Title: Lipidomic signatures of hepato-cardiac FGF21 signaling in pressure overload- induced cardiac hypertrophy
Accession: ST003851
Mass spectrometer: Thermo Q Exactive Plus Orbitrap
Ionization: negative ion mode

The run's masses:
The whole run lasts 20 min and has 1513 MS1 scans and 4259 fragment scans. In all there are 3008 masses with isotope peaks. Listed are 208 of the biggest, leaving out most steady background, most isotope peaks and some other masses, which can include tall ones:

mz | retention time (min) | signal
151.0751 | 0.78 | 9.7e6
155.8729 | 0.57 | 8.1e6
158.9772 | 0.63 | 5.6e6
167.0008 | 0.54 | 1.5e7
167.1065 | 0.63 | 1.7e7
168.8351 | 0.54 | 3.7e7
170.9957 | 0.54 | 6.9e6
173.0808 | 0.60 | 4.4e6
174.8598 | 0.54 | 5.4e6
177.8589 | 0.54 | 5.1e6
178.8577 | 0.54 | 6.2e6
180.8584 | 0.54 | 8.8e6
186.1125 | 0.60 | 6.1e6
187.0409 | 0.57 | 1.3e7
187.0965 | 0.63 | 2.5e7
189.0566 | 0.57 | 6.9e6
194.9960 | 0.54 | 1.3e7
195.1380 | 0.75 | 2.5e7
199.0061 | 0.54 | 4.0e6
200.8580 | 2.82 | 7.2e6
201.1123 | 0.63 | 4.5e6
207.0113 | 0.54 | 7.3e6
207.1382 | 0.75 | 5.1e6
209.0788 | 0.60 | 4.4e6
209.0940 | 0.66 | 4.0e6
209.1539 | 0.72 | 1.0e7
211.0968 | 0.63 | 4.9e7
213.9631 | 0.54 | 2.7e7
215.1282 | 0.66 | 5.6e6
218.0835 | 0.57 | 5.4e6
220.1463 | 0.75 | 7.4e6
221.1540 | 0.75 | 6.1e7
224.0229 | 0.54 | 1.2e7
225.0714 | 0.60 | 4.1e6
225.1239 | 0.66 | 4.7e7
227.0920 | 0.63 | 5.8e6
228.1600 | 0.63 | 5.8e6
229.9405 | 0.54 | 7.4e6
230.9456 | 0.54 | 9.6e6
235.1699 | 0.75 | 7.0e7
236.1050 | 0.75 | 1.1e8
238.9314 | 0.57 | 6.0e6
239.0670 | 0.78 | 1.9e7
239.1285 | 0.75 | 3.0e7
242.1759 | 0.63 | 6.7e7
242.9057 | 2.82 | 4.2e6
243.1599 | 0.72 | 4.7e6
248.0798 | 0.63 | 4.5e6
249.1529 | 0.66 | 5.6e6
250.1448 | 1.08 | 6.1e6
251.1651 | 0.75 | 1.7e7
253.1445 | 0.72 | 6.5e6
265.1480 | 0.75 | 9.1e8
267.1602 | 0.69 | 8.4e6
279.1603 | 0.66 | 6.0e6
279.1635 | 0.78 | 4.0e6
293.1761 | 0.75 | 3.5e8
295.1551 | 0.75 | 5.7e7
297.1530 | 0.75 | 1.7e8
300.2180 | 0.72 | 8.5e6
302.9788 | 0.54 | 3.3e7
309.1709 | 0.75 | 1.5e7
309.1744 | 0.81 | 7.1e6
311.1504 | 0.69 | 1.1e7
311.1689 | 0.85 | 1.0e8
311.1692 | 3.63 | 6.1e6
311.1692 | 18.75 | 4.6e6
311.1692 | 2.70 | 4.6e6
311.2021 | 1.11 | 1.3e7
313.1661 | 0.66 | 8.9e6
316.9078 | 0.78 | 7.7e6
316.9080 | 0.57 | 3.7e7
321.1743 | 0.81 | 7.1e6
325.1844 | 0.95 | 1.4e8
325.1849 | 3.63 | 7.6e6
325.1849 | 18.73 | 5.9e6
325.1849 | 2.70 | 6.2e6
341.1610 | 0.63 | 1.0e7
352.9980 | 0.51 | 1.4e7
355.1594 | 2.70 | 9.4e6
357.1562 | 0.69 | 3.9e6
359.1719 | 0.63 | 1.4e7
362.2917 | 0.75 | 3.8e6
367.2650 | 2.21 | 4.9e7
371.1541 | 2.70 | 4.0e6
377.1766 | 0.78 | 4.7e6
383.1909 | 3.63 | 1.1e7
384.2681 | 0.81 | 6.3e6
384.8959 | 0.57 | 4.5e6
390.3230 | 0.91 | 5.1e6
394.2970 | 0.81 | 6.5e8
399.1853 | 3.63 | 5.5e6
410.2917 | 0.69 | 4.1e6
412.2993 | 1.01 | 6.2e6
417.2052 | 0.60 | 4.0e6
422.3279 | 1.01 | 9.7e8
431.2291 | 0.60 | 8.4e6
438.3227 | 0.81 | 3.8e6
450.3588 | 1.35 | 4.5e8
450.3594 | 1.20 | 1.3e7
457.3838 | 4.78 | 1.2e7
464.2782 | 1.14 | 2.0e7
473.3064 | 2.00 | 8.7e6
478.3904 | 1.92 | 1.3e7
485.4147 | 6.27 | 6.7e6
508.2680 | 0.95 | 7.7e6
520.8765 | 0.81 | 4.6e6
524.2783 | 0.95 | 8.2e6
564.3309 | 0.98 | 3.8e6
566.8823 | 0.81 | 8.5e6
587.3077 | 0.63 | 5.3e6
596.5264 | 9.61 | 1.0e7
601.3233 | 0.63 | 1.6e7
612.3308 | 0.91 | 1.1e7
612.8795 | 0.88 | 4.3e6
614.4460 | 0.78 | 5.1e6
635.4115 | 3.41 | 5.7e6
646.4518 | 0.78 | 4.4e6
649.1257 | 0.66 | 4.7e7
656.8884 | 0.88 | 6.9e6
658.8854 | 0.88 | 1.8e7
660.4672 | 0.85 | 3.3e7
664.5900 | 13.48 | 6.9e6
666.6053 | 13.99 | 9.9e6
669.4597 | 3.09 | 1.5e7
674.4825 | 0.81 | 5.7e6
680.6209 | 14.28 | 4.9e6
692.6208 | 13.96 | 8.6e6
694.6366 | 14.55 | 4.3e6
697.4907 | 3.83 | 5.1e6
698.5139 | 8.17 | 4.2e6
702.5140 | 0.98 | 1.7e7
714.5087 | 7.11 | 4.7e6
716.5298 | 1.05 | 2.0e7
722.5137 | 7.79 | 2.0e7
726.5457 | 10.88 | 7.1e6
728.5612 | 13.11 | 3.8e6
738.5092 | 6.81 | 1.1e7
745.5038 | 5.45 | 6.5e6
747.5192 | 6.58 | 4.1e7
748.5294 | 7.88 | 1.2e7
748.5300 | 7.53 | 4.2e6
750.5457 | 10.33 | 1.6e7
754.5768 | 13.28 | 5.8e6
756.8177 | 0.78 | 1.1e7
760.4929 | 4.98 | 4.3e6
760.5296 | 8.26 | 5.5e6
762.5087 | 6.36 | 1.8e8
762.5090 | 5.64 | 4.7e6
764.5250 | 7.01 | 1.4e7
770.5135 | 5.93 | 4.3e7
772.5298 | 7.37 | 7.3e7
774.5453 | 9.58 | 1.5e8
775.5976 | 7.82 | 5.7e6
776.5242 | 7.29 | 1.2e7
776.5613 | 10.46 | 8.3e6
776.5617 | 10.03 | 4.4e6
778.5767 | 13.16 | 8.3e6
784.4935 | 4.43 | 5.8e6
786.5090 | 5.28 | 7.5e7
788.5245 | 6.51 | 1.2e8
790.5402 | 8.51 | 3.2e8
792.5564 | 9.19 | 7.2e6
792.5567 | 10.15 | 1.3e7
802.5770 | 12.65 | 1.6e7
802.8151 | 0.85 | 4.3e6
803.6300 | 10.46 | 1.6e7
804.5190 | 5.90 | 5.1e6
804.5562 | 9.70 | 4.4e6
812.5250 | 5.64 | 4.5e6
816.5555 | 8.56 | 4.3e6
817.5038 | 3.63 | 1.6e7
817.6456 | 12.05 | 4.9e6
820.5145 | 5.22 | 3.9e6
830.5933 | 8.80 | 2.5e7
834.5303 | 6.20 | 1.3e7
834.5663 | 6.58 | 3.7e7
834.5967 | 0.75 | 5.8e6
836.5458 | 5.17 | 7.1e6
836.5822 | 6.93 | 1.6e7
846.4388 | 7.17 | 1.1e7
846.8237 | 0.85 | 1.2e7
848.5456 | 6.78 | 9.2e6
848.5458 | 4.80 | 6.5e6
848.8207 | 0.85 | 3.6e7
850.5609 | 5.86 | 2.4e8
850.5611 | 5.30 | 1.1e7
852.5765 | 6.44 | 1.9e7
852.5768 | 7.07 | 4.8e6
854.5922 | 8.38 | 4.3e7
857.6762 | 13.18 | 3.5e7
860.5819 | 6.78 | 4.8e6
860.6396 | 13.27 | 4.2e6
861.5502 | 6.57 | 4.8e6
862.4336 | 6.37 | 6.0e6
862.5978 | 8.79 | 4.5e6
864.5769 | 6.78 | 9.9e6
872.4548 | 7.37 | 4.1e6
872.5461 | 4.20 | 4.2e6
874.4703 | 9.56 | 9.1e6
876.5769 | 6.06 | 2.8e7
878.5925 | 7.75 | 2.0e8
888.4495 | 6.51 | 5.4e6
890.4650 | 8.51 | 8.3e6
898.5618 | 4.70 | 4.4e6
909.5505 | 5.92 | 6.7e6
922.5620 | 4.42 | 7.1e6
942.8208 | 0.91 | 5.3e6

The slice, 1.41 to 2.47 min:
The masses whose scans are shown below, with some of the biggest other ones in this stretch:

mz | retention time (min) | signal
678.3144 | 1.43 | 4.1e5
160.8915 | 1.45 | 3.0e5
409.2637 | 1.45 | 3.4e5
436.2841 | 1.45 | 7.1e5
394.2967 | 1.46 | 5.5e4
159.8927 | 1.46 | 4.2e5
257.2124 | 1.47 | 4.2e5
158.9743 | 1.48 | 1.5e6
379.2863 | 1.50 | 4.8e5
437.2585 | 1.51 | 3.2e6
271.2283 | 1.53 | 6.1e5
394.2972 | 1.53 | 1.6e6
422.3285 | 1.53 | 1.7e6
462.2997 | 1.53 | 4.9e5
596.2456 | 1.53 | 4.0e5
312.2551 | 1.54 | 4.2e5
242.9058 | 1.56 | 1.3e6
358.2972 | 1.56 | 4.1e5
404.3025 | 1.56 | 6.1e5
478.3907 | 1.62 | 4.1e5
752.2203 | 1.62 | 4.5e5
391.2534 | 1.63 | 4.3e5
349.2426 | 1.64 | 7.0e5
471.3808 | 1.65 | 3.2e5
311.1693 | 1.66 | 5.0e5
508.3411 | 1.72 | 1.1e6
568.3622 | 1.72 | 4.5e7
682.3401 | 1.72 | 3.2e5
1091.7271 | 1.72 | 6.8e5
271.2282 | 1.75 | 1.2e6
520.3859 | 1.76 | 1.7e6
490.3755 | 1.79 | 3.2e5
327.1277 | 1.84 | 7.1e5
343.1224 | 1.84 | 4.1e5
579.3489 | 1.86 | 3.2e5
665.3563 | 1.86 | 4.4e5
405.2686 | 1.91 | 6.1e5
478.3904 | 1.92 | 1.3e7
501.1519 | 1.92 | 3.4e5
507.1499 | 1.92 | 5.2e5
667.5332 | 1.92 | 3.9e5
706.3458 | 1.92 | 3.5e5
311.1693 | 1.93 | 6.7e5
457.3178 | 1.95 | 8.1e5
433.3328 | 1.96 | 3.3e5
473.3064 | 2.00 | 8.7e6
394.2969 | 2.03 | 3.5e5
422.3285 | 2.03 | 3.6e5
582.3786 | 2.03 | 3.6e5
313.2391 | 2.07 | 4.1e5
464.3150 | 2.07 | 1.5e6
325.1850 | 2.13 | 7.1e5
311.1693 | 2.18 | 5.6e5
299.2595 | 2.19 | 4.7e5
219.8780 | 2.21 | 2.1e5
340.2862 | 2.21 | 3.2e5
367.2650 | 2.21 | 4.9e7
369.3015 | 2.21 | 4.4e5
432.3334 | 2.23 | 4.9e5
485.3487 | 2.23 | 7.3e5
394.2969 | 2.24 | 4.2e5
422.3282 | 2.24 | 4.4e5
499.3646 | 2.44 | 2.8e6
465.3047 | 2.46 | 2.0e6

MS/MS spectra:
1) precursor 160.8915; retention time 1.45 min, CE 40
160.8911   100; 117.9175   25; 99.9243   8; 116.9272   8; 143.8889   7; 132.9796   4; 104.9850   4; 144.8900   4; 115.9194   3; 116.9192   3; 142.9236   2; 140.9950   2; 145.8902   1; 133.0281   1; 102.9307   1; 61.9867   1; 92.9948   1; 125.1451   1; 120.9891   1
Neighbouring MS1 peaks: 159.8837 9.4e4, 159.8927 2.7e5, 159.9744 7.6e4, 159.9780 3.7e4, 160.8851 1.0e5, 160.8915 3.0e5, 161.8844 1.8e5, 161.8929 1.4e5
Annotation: Reads as inorganic or metal-containing ion.

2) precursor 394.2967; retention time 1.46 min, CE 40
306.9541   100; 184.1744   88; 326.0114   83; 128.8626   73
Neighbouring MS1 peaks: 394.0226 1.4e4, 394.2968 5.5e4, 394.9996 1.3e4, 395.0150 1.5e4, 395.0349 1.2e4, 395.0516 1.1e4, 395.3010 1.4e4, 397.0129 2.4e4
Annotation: Best ion formula, uncertain: C23H40NO4-. Much of the strong signal is not assigned to this ion.

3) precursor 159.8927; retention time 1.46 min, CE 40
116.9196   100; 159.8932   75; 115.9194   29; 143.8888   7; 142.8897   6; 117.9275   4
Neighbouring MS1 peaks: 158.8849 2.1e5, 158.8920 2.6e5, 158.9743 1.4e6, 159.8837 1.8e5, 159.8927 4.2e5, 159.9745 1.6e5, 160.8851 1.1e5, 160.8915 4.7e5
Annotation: Reads as inorganic or metal-containing ion.

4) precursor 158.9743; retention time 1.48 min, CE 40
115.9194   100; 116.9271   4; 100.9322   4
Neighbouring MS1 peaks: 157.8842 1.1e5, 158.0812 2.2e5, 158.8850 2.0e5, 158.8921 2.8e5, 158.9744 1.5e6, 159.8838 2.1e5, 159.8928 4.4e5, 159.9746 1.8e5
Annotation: Reads as inorganic or metal-containing ion.

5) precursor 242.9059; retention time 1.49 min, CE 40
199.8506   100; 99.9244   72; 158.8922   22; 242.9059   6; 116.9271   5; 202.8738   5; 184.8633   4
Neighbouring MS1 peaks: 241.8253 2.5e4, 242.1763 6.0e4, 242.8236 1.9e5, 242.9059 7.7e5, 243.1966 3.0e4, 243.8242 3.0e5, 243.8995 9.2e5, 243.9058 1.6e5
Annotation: Reads as inorganic or metal-containing ion.

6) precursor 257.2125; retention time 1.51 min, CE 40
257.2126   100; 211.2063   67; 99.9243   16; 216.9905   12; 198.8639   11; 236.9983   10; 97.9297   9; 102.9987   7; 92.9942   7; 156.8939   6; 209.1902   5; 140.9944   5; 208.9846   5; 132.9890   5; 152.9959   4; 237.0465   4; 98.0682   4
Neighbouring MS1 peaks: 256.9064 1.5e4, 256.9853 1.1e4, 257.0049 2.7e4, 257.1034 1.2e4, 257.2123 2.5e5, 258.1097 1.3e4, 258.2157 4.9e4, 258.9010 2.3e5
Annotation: Composition C15H29O3-; not identified further.

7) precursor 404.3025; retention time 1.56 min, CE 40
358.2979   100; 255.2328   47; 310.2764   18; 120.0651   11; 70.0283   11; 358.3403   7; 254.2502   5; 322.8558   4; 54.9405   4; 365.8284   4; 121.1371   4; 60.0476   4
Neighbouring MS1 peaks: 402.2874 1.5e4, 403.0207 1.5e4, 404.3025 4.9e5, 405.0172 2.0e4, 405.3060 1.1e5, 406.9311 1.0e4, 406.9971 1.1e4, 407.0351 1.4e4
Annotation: Composition C21H42NO6-; not identified further.

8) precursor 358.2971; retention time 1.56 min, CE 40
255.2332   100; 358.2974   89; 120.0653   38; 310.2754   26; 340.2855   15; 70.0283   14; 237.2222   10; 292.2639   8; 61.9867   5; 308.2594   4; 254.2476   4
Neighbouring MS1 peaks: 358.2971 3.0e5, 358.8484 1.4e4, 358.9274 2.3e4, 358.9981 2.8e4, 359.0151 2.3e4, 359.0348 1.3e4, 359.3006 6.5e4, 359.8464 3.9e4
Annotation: Composition C20H40NO4-; not identified further.
Peaks: 237.2222 C16H29O- | 255.2332 C16H31O2- | 292.2639 C19H34NO- | 310.2754 C19H36NO2- | 340.2855 C20H38NO3- | 358.2974 precursor

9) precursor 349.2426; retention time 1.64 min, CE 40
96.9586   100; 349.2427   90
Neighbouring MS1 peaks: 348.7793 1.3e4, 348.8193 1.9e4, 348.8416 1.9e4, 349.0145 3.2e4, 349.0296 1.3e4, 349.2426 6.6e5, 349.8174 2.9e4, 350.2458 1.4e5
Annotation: Best ion formula, uncertain: C18H37O4S-.

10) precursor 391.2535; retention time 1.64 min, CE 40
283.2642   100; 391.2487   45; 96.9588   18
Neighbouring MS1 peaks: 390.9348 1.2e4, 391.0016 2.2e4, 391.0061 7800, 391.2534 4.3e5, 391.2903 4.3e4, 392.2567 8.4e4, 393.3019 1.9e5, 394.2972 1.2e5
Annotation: Tentative formulas, best first: C20H39O5S- 0.15.

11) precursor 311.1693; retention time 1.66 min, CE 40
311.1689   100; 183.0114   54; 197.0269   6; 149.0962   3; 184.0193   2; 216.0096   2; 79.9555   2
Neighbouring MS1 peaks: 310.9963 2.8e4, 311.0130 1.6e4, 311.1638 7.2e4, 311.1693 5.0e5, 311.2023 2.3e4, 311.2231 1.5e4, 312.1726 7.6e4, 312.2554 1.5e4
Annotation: C17H27O3S-; most likely C17H28O3S as [M-H]-. No structure assigned. Class: Benzene and substituted derivatives.
Peaks: 149.0962 C10H13O- | 183.0114 C8H7O3S- | 197.0269 C9H9O3S- | 311.1689 precursor
Chance of each structure for C17H28O3S [M-H]-: 4-undecan-3-ylbenzenesulfonic acid, CCCCCCCCC(CC)c1ccc(S(=O)(=O)O)cc1 (13%) | 4-undecan-6-ylbenzenesulfonic acid, CCCCCC(CCCCC)c1ccc(S(=O)(=O)O)cc1 (11%) | C11-LAS, CCCCCCC(CCCC)c1ccc(S(=O)(=O)O)cc1 (7%) | 4-undecan-2-ylbenzenesulfonic acid, CCCCCCCCCC(C)c1ccc(S(=O)(=O)O)cc1 (7%) | something else (62%)

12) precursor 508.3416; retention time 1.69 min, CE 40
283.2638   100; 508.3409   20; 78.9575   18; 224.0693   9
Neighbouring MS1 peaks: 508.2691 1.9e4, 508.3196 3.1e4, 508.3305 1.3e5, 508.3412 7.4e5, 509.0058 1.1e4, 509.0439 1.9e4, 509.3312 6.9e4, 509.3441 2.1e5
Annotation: C25H51NO7P-; most likely C25H52NO7P as [M-H]-. No structure assigned. Class: Glycerophospholipids.
Peaks: 224.0693 C7H15NO5P- | 283.2638 C18H35O2- | 508.3409 precursor
Chance of each structure for C25H52NO7P [M-H]-: CCCCCCCCCCCCCCCCCC(=O)OCC(O)COP(=O)(O)OCCN(C)C (47%) | something else (53%)

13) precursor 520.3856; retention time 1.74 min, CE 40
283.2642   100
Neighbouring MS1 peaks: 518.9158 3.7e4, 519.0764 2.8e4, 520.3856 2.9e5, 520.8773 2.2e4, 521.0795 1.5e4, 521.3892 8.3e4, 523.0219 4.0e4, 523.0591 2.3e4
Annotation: Tentative formulas, best first: C27H54NO8- 0.73.

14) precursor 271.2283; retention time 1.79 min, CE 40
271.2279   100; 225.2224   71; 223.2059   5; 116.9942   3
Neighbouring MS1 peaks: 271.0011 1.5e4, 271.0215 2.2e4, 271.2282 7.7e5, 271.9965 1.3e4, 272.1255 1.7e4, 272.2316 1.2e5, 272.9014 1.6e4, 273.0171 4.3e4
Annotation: Composition C16H31O3-; not identified further. Class: Fatty Acyls. Possibly formed in the source.
Peaks: 223.2059 C15H27O- | 225.2224 C15H29O- | 271.2279 precursor

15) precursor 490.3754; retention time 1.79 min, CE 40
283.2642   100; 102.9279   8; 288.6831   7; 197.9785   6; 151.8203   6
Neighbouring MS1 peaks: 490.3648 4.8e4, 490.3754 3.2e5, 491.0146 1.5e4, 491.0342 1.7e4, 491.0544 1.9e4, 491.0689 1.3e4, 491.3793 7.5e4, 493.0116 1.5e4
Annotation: Tentative formulas, best first: C26H52NO7- 0.62.

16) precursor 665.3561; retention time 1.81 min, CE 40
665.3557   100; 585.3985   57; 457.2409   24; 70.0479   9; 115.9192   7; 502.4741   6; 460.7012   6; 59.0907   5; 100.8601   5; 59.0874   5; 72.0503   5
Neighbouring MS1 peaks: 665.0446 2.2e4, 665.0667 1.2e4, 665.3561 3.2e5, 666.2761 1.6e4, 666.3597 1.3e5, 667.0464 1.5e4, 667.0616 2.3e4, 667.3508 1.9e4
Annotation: Best ion formula, uncertain: C36H57O7S2-.
Peaks: 59.0874 C4H11- | 457.2409 C27H37O4S- | 585.3985 C36H57O4S- | 665.3557 precursor
Chance of each structure for C36H58O7S2 [M-H]-: 4-dodecyl-2-(5-dodecyl-2-sulfophenoxy)benzenesulfonic acid, CCCCCCCCCCCCc1ccc(S(=O)(=O)O)c(Oc2cc(CCCCCCCCCCCC)ccc2S(=O)(=O)O)c1 (30%) | 2-dodecyl-3-(2-dodecyl-3-sulfophenoxy)benzenesulfonic acid, CCCCCCCCCCCCc1c(Oc2cccc(S(=O)(=O)O)c2CCCCCCCCCCCC)cccc1S(=O)(=O)O (11%) | something else (59%)

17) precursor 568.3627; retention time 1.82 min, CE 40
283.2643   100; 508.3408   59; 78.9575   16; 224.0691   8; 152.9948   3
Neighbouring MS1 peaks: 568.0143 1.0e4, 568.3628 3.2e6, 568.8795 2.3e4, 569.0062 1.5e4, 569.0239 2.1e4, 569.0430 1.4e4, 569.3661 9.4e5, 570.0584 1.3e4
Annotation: Lipid: LPC 18:0 (C26H54NO7P, [M+HCOO]-).
Peaks: 224.0691 C7H15NO5P- | 283.2643 C18H35O2- | 508.3408 C25H51NO7P-

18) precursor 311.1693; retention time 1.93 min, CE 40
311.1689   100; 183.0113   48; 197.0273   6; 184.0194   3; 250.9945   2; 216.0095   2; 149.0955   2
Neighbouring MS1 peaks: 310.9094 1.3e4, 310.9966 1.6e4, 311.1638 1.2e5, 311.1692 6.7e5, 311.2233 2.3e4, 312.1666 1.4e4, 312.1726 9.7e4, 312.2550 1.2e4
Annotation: C17H27O3S-; most likely C17H28O3S as [M-H]-. No structure assigned.
Peaks: 183.0113 C8H7O3S- | 197.0273 C9H9O3S- | 311.1689 precursor
Chance of each structure for C17H28O3S [M-H]-: 4-undecan-3-ylbenzenesulfonic acid, CCCCCCCCC(CC)c1ccc(S(=O)(=O)O)cc1 (13%) | 4-undecan-6-ylbenzenesulfonic acid, CCCCCC(CCCCC)c1ccc(S(=O)(=O)O)cc1 (11%) | C11-LAS, CCCCCCC(CCCC)c1ccc(S(=O)(=O)O)cc1 (7%) | 4-undecan-2-ylbenzenesulfonic acid, CCCCCCCCCC(C)c1ccc(S(=O)(=O)O)cc1 (7%) | something else (62%)

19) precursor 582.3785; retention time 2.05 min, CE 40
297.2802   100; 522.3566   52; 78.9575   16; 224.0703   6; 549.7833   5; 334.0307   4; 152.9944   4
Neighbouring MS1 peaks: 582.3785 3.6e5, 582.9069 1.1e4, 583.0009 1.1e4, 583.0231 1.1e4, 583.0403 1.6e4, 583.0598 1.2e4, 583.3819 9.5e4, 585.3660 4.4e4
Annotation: lysophosphatidylcholine; LPC 19:0; C27H56NO7P; [M+HCOO]-.
Peaks: 297.2802 C19H37O2- | 522.3566 C26H53NO7P-

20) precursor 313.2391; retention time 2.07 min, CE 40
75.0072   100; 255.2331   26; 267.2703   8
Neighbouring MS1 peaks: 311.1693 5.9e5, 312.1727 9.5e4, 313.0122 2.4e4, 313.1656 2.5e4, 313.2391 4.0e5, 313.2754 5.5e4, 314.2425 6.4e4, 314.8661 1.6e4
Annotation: C18H33O4-; most likely C18H34O4 as [M-H]-. No structure assigned. Much of the strong signal is not assigned to this ion.

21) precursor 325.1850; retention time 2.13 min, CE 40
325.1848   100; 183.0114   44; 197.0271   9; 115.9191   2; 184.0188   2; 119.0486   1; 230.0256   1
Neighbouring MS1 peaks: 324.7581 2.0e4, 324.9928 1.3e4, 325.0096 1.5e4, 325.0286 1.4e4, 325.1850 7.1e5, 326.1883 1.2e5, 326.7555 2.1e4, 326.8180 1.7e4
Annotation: C18H29O3S-; most likely C18H30O3S as [M-H]-. No structure assigned. Class: Benzene and substituted derivatives.
Peaks: 183.0114 C8H7O3S- | 197.0271 C9H9O3S- | 325.1848 precursor
Chance of each structure for C18H30O3S [M-H]-: 4-dodecan-3-ylbenzenesulfonic acid, CCCCCCCCCC(CC)c1ccc(S(=O)(=O)O)cc1 (14%) | 4-dodecan-6-ylbenzenesulfonic acid, CCCCCCC(CCCCC)c1ccc(S(=O)(=O)O)cc1 (7%) | 3-dodecan-3-ylbenzenesulfonic acid, CCCCCCCCCC(CC)c1cccc(S(=O)(=O)O)c1 (5%) | 4-dodecan-2-ylbenzenesulfonic acid, CCCCCCCCCCC(C)c1ccc(S(=O)(=O)O)cc1 (5%) | something else (69%)

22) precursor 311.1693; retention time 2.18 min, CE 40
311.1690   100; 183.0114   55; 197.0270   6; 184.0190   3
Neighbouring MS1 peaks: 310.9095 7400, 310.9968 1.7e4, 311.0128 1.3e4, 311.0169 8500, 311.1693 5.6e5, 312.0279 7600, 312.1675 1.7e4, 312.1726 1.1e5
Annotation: C17H27O3S-; most likely C17H28O3S as [M-H]-. No structure assigned. Class: Benzene and substituted derivatives.
Peaks: 183.0114 C8H7O3S- | 197.0270 C9H9O3S- | 311.1690 precursor
Chance of each structure for C17H28O3S [M-H]-: 4-undecan-3-ylbenzenesulfonic acid, CCCCCCCCC(CC)c1ccc(S(=O)(=O)O)cc1 (13%) | 4-undecan-6-ylbenzenesulfonic acid, CCCCCC(CCCCC)c1ccc(S(=O)(=O)O)cc1 (11%) | C11-LAS, CCCCCCC(CCCC)c1ccc(S(=O)(=O)O)cc1 (7%) | 4-undecan-2-ylbenzenesulfonic acid, CCCCCCCCCC(C)c1ccc(S(=O)(=O)O)cc1 (7%) | something else (62%)

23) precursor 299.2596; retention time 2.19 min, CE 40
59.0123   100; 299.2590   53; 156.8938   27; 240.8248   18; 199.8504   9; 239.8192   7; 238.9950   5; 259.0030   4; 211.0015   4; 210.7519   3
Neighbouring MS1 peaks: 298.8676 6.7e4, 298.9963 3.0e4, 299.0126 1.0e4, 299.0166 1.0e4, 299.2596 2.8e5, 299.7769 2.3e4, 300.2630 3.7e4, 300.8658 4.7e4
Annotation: Best ion formula, uncertain: C18H35O3-. Much of the strong signal is not assigned to this ion.

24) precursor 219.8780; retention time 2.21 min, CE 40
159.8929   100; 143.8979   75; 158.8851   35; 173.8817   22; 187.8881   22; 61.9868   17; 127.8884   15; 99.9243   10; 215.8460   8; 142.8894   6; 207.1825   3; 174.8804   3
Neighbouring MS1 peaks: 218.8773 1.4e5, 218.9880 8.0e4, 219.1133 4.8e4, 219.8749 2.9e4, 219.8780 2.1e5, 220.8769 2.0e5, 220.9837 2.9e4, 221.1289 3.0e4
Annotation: Reads as inorganic or metal-containing ion.

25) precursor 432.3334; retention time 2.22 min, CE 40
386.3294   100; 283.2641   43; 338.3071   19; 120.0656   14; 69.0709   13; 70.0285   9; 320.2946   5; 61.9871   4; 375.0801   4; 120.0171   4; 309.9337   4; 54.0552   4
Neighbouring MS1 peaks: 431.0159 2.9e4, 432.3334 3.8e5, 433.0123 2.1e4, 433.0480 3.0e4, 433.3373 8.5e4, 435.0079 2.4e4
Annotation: Best ion formula, uncertain: C23H46NO6-.

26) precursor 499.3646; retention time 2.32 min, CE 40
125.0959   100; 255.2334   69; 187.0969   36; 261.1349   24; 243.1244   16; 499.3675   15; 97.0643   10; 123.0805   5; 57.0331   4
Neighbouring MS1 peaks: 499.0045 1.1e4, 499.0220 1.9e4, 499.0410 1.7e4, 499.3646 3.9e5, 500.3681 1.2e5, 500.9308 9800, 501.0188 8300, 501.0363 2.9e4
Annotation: Composition C28H51O7-; not identified further. Class: Glycerolipids.
Peaks: 123.0805 C8H11O- | 187.0969 C9H15O4- | 243.1244 C12H19O5- | 255.2334 C16H31O2- | 261.1349 C12H21O6- | 499.3675 precursor

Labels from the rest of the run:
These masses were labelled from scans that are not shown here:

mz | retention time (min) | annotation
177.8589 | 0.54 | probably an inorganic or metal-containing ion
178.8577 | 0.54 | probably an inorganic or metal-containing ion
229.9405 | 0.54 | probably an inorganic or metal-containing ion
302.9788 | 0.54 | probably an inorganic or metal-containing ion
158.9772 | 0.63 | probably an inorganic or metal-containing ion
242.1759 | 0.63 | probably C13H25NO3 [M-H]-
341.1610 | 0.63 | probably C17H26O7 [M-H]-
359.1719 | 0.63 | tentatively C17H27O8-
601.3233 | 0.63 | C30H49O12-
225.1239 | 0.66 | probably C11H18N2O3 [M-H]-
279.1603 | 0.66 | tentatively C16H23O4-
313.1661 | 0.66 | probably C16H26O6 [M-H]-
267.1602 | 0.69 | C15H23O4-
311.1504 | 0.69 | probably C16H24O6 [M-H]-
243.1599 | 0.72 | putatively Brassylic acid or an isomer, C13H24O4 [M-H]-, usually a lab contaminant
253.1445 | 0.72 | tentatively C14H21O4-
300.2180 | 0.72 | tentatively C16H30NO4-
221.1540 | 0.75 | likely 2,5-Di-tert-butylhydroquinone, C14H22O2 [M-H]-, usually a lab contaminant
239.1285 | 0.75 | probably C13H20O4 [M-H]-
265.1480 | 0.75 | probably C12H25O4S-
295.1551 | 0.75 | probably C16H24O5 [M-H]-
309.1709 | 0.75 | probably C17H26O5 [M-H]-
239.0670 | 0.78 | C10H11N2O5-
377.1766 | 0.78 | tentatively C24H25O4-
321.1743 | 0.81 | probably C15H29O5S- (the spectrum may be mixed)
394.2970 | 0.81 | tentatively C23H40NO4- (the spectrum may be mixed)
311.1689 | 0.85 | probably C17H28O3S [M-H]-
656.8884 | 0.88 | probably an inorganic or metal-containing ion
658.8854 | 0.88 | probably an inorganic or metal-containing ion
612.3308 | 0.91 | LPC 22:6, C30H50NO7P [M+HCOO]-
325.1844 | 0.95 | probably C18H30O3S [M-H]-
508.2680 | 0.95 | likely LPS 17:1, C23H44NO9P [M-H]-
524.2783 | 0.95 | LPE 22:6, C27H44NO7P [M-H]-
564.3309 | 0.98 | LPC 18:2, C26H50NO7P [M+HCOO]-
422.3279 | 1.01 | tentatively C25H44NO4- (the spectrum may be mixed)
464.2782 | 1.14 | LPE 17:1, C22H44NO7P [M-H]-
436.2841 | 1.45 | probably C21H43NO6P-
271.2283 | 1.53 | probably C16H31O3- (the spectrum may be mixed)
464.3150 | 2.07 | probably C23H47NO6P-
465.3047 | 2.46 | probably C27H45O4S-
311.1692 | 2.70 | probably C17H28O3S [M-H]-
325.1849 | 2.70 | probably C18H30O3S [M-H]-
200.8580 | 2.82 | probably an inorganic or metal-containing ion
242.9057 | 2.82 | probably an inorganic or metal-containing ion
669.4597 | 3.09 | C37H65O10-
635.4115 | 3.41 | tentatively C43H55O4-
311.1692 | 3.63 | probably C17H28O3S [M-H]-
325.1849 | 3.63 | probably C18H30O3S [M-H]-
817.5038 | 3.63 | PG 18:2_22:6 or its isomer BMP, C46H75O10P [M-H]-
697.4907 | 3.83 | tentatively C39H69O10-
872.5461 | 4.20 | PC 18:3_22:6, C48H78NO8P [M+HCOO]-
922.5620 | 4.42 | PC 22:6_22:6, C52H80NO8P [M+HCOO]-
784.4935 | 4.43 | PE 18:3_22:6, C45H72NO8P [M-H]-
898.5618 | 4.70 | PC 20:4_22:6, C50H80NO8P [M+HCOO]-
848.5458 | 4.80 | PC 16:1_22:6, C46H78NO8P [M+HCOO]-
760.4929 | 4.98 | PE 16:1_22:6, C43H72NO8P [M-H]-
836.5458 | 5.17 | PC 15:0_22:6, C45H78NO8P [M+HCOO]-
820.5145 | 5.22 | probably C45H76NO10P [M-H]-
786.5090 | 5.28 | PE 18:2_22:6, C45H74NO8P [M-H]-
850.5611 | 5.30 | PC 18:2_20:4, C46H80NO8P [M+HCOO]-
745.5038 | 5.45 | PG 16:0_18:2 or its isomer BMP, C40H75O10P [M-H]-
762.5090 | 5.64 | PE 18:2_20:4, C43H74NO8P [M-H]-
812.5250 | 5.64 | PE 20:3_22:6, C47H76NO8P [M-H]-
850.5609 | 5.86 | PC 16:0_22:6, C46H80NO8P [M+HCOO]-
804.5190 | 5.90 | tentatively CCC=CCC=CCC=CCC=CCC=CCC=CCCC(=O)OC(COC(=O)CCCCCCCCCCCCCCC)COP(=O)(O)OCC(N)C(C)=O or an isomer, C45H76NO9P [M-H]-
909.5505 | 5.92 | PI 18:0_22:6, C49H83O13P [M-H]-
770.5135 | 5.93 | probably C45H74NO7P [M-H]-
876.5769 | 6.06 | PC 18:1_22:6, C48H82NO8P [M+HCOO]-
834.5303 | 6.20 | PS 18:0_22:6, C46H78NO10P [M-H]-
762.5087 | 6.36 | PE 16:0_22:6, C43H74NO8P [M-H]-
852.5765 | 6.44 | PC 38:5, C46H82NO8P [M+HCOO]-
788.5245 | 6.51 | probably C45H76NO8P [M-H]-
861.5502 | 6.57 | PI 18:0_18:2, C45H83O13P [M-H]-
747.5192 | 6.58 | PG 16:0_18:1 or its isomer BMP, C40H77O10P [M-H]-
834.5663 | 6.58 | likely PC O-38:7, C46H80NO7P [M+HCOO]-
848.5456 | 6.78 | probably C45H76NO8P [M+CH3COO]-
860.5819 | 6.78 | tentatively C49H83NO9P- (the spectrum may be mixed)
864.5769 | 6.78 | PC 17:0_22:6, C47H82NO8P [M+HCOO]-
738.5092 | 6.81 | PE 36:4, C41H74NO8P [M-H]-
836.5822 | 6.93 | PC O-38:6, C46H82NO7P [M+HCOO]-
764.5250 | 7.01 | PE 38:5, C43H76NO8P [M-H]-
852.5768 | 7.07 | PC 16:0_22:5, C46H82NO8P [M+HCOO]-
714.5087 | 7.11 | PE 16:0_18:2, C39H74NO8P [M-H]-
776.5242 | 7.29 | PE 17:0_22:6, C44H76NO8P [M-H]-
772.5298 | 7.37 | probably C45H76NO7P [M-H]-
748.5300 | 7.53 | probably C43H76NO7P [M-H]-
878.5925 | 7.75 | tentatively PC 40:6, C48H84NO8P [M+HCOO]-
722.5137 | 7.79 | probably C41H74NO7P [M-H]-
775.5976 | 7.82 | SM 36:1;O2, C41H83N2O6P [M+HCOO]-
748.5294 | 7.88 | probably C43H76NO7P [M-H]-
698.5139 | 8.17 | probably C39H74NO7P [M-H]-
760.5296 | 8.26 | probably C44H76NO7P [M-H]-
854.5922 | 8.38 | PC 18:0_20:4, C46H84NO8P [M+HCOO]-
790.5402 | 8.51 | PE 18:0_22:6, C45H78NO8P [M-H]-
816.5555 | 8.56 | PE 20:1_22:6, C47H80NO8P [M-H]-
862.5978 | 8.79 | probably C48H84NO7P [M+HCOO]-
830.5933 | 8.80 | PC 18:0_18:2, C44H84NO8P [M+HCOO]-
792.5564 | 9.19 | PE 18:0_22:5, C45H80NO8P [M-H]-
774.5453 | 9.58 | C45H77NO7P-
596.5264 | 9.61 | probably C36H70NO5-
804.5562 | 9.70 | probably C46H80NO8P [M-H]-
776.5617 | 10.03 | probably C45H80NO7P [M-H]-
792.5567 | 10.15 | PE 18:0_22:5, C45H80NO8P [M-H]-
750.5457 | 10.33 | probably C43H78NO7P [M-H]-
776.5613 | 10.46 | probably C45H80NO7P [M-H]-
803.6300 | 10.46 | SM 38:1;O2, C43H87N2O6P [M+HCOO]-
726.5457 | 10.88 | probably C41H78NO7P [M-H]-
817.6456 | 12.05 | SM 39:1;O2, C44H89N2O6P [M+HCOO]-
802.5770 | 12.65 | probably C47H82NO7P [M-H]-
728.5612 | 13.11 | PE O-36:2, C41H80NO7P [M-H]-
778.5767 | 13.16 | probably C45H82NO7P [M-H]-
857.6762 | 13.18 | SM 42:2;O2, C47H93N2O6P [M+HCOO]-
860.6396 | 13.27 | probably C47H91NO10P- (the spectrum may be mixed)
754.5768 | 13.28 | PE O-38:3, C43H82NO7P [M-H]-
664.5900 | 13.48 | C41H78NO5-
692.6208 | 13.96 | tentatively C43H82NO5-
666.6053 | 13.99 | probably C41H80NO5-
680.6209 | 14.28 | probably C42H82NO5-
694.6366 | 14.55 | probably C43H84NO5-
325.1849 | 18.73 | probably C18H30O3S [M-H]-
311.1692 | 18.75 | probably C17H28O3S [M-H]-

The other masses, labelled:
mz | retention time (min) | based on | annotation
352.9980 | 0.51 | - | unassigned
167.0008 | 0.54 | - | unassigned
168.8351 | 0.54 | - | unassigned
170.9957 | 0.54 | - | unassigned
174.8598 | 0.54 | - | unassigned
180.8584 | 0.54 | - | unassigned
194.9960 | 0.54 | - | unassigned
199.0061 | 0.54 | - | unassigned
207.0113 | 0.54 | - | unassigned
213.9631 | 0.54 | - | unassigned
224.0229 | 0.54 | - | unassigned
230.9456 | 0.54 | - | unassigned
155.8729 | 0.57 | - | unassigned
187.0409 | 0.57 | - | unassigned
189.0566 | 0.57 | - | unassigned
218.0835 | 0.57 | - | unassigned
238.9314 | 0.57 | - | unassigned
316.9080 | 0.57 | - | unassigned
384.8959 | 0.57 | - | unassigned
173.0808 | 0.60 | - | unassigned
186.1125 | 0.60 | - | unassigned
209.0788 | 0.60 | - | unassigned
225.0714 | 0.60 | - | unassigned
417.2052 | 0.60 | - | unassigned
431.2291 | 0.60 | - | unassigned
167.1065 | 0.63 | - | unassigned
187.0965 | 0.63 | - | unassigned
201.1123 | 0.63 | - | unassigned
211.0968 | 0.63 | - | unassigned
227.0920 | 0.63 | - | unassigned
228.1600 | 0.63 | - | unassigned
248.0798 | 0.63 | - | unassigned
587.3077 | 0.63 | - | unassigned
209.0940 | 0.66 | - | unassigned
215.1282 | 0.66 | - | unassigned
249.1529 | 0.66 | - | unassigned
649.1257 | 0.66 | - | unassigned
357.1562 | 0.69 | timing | probably [M+HCOO]- of the molecule that gives 311.1504 (C16H24O6)
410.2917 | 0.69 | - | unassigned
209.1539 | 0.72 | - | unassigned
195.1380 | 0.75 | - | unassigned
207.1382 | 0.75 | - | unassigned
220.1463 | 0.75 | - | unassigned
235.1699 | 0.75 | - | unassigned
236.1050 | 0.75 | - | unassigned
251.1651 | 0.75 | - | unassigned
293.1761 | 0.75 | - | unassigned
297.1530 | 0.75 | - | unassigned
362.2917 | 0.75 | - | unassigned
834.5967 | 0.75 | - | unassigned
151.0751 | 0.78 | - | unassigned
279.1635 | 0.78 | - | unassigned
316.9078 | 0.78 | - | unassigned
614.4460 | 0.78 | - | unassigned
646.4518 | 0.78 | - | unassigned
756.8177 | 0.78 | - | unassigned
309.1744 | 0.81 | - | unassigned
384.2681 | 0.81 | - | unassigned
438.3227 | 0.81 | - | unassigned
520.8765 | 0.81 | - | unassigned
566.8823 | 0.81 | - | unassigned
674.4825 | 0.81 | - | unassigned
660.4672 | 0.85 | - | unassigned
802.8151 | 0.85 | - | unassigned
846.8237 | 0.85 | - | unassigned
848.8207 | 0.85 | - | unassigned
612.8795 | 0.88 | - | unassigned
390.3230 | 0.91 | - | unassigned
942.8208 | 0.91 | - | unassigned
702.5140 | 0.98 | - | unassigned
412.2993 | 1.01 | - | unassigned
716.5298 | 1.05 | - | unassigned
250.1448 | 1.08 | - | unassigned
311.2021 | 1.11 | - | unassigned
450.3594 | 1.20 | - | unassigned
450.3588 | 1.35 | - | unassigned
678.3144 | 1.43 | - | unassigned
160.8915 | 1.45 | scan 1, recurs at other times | probably an inorganic or metal-containing ion (perhaps background, or a peak's tail)
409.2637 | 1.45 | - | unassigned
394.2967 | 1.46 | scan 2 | tentatively C23H40NO4- (the spectrum may be mixed)
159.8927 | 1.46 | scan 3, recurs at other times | probably an inorganic or metal-containing ion (perhaps background, or a peak's tail)
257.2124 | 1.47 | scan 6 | probably C15H29O3-
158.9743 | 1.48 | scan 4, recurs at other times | probably an inorganic or metal-containing ion (perhaps background, or a peak's tail)
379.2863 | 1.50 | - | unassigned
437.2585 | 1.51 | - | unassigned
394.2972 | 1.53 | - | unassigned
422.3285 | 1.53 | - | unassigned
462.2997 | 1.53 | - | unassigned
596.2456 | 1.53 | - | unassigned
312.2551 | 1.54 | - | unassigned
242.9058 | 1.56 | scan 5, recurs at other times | probably an inorganic or metal-containing ion (perhaps background, or a peak's tail)
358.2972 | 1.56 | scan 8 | C20H40NO4-
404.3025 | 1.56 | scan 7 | probably C21H42NO6-
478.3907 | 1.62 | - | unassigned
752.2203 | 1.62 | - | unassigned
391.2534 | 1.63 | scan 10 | unassigned
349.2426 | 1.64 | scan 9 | tentatively C18H37O4S-
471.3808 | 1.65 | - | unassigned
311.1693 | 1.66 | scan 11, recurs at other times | probably C17H28O3S [M-H]- (perhaps background, or a peak's tail)
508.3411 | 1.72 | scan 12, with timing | C25H51NO7P-, probably an in-source fragment of the molecule that gives 568.3622 (LPC 18:0)
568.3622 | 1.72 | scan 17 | LPC 18:0, C26H54NO7P [M+HCOO]-
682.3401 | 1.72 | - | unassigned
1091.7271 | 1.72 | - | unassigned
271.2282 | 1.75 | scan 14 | C16H31O3-
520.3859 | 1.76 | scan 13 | unassigned
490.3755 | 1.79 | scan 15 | unassigned
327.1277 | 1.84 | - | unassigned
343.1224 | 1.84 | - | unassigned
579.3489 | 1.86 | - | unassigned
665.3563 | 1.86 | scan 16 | tentatively C36H57O7S2-
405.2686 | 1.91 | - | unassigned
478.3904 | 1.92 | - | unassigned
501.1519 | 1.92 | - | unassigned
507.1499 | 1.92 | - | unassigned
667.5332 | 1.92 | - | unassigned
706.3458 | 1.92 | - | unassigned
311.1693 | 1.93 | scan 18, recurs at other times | probably C17H28O3S [M-H]- (perhaps background, or a peak's tail)
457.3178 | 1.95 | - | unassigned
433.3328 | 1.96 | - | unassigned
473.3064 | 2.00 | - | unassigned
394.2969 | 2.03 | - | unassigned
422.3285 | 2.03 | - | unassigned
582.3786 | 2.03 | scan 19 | LPC 19:0, C27H56NO7P [M+HCOO]-
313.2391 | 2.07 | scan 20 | probably C18H34O4 [M-H]- (the spectrum may be mixed)
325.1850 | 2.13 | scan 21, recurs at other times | probably C18H30O3S [M-H]- (perhaps background, or a peak's tail)
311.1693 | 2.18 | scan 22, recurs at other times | probably C17H28O3S [M-H]- (perhaps background, or a peak's tail)
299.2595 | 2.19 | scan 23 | tentatively C18H35O3- (the spectrum may be mixed)
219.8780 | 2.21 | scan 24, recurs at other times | probably an inorganic or metal-containing ion (perhaps background, or a peak's tail)
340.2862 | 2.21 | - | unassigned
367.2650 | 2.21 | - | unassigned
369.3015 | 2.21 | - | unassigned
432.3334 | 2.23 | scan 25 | tentatively C23H46NO6-
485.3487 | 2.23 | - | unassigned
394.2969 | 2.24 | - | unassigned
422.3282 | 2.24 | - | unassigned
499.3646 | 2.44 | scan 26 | C28H51O7-
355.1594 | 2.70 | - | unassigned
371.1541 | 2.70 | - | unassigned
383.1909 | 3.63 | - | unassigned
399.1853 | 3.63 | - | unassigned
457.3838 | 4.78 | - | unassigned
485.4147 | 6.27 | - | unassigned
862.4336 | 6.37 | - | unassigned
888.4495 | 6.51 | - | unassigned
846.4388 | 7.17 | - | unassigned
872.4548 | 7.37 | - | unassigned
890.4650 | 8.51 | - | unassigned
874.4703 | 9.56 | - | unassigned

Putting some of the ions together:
- At 0.69 min, 2 masses probably come from one molecule, C16H24O6: 311.1504 [M-H]- and 357.1562 [M+HCOO]-.
- At 1.72 min, 2 masses probably come from one molecule, LPC 18:0 (C26H54NO7P): 568.3622 [M+HCOO]- and 508.3411 fragment.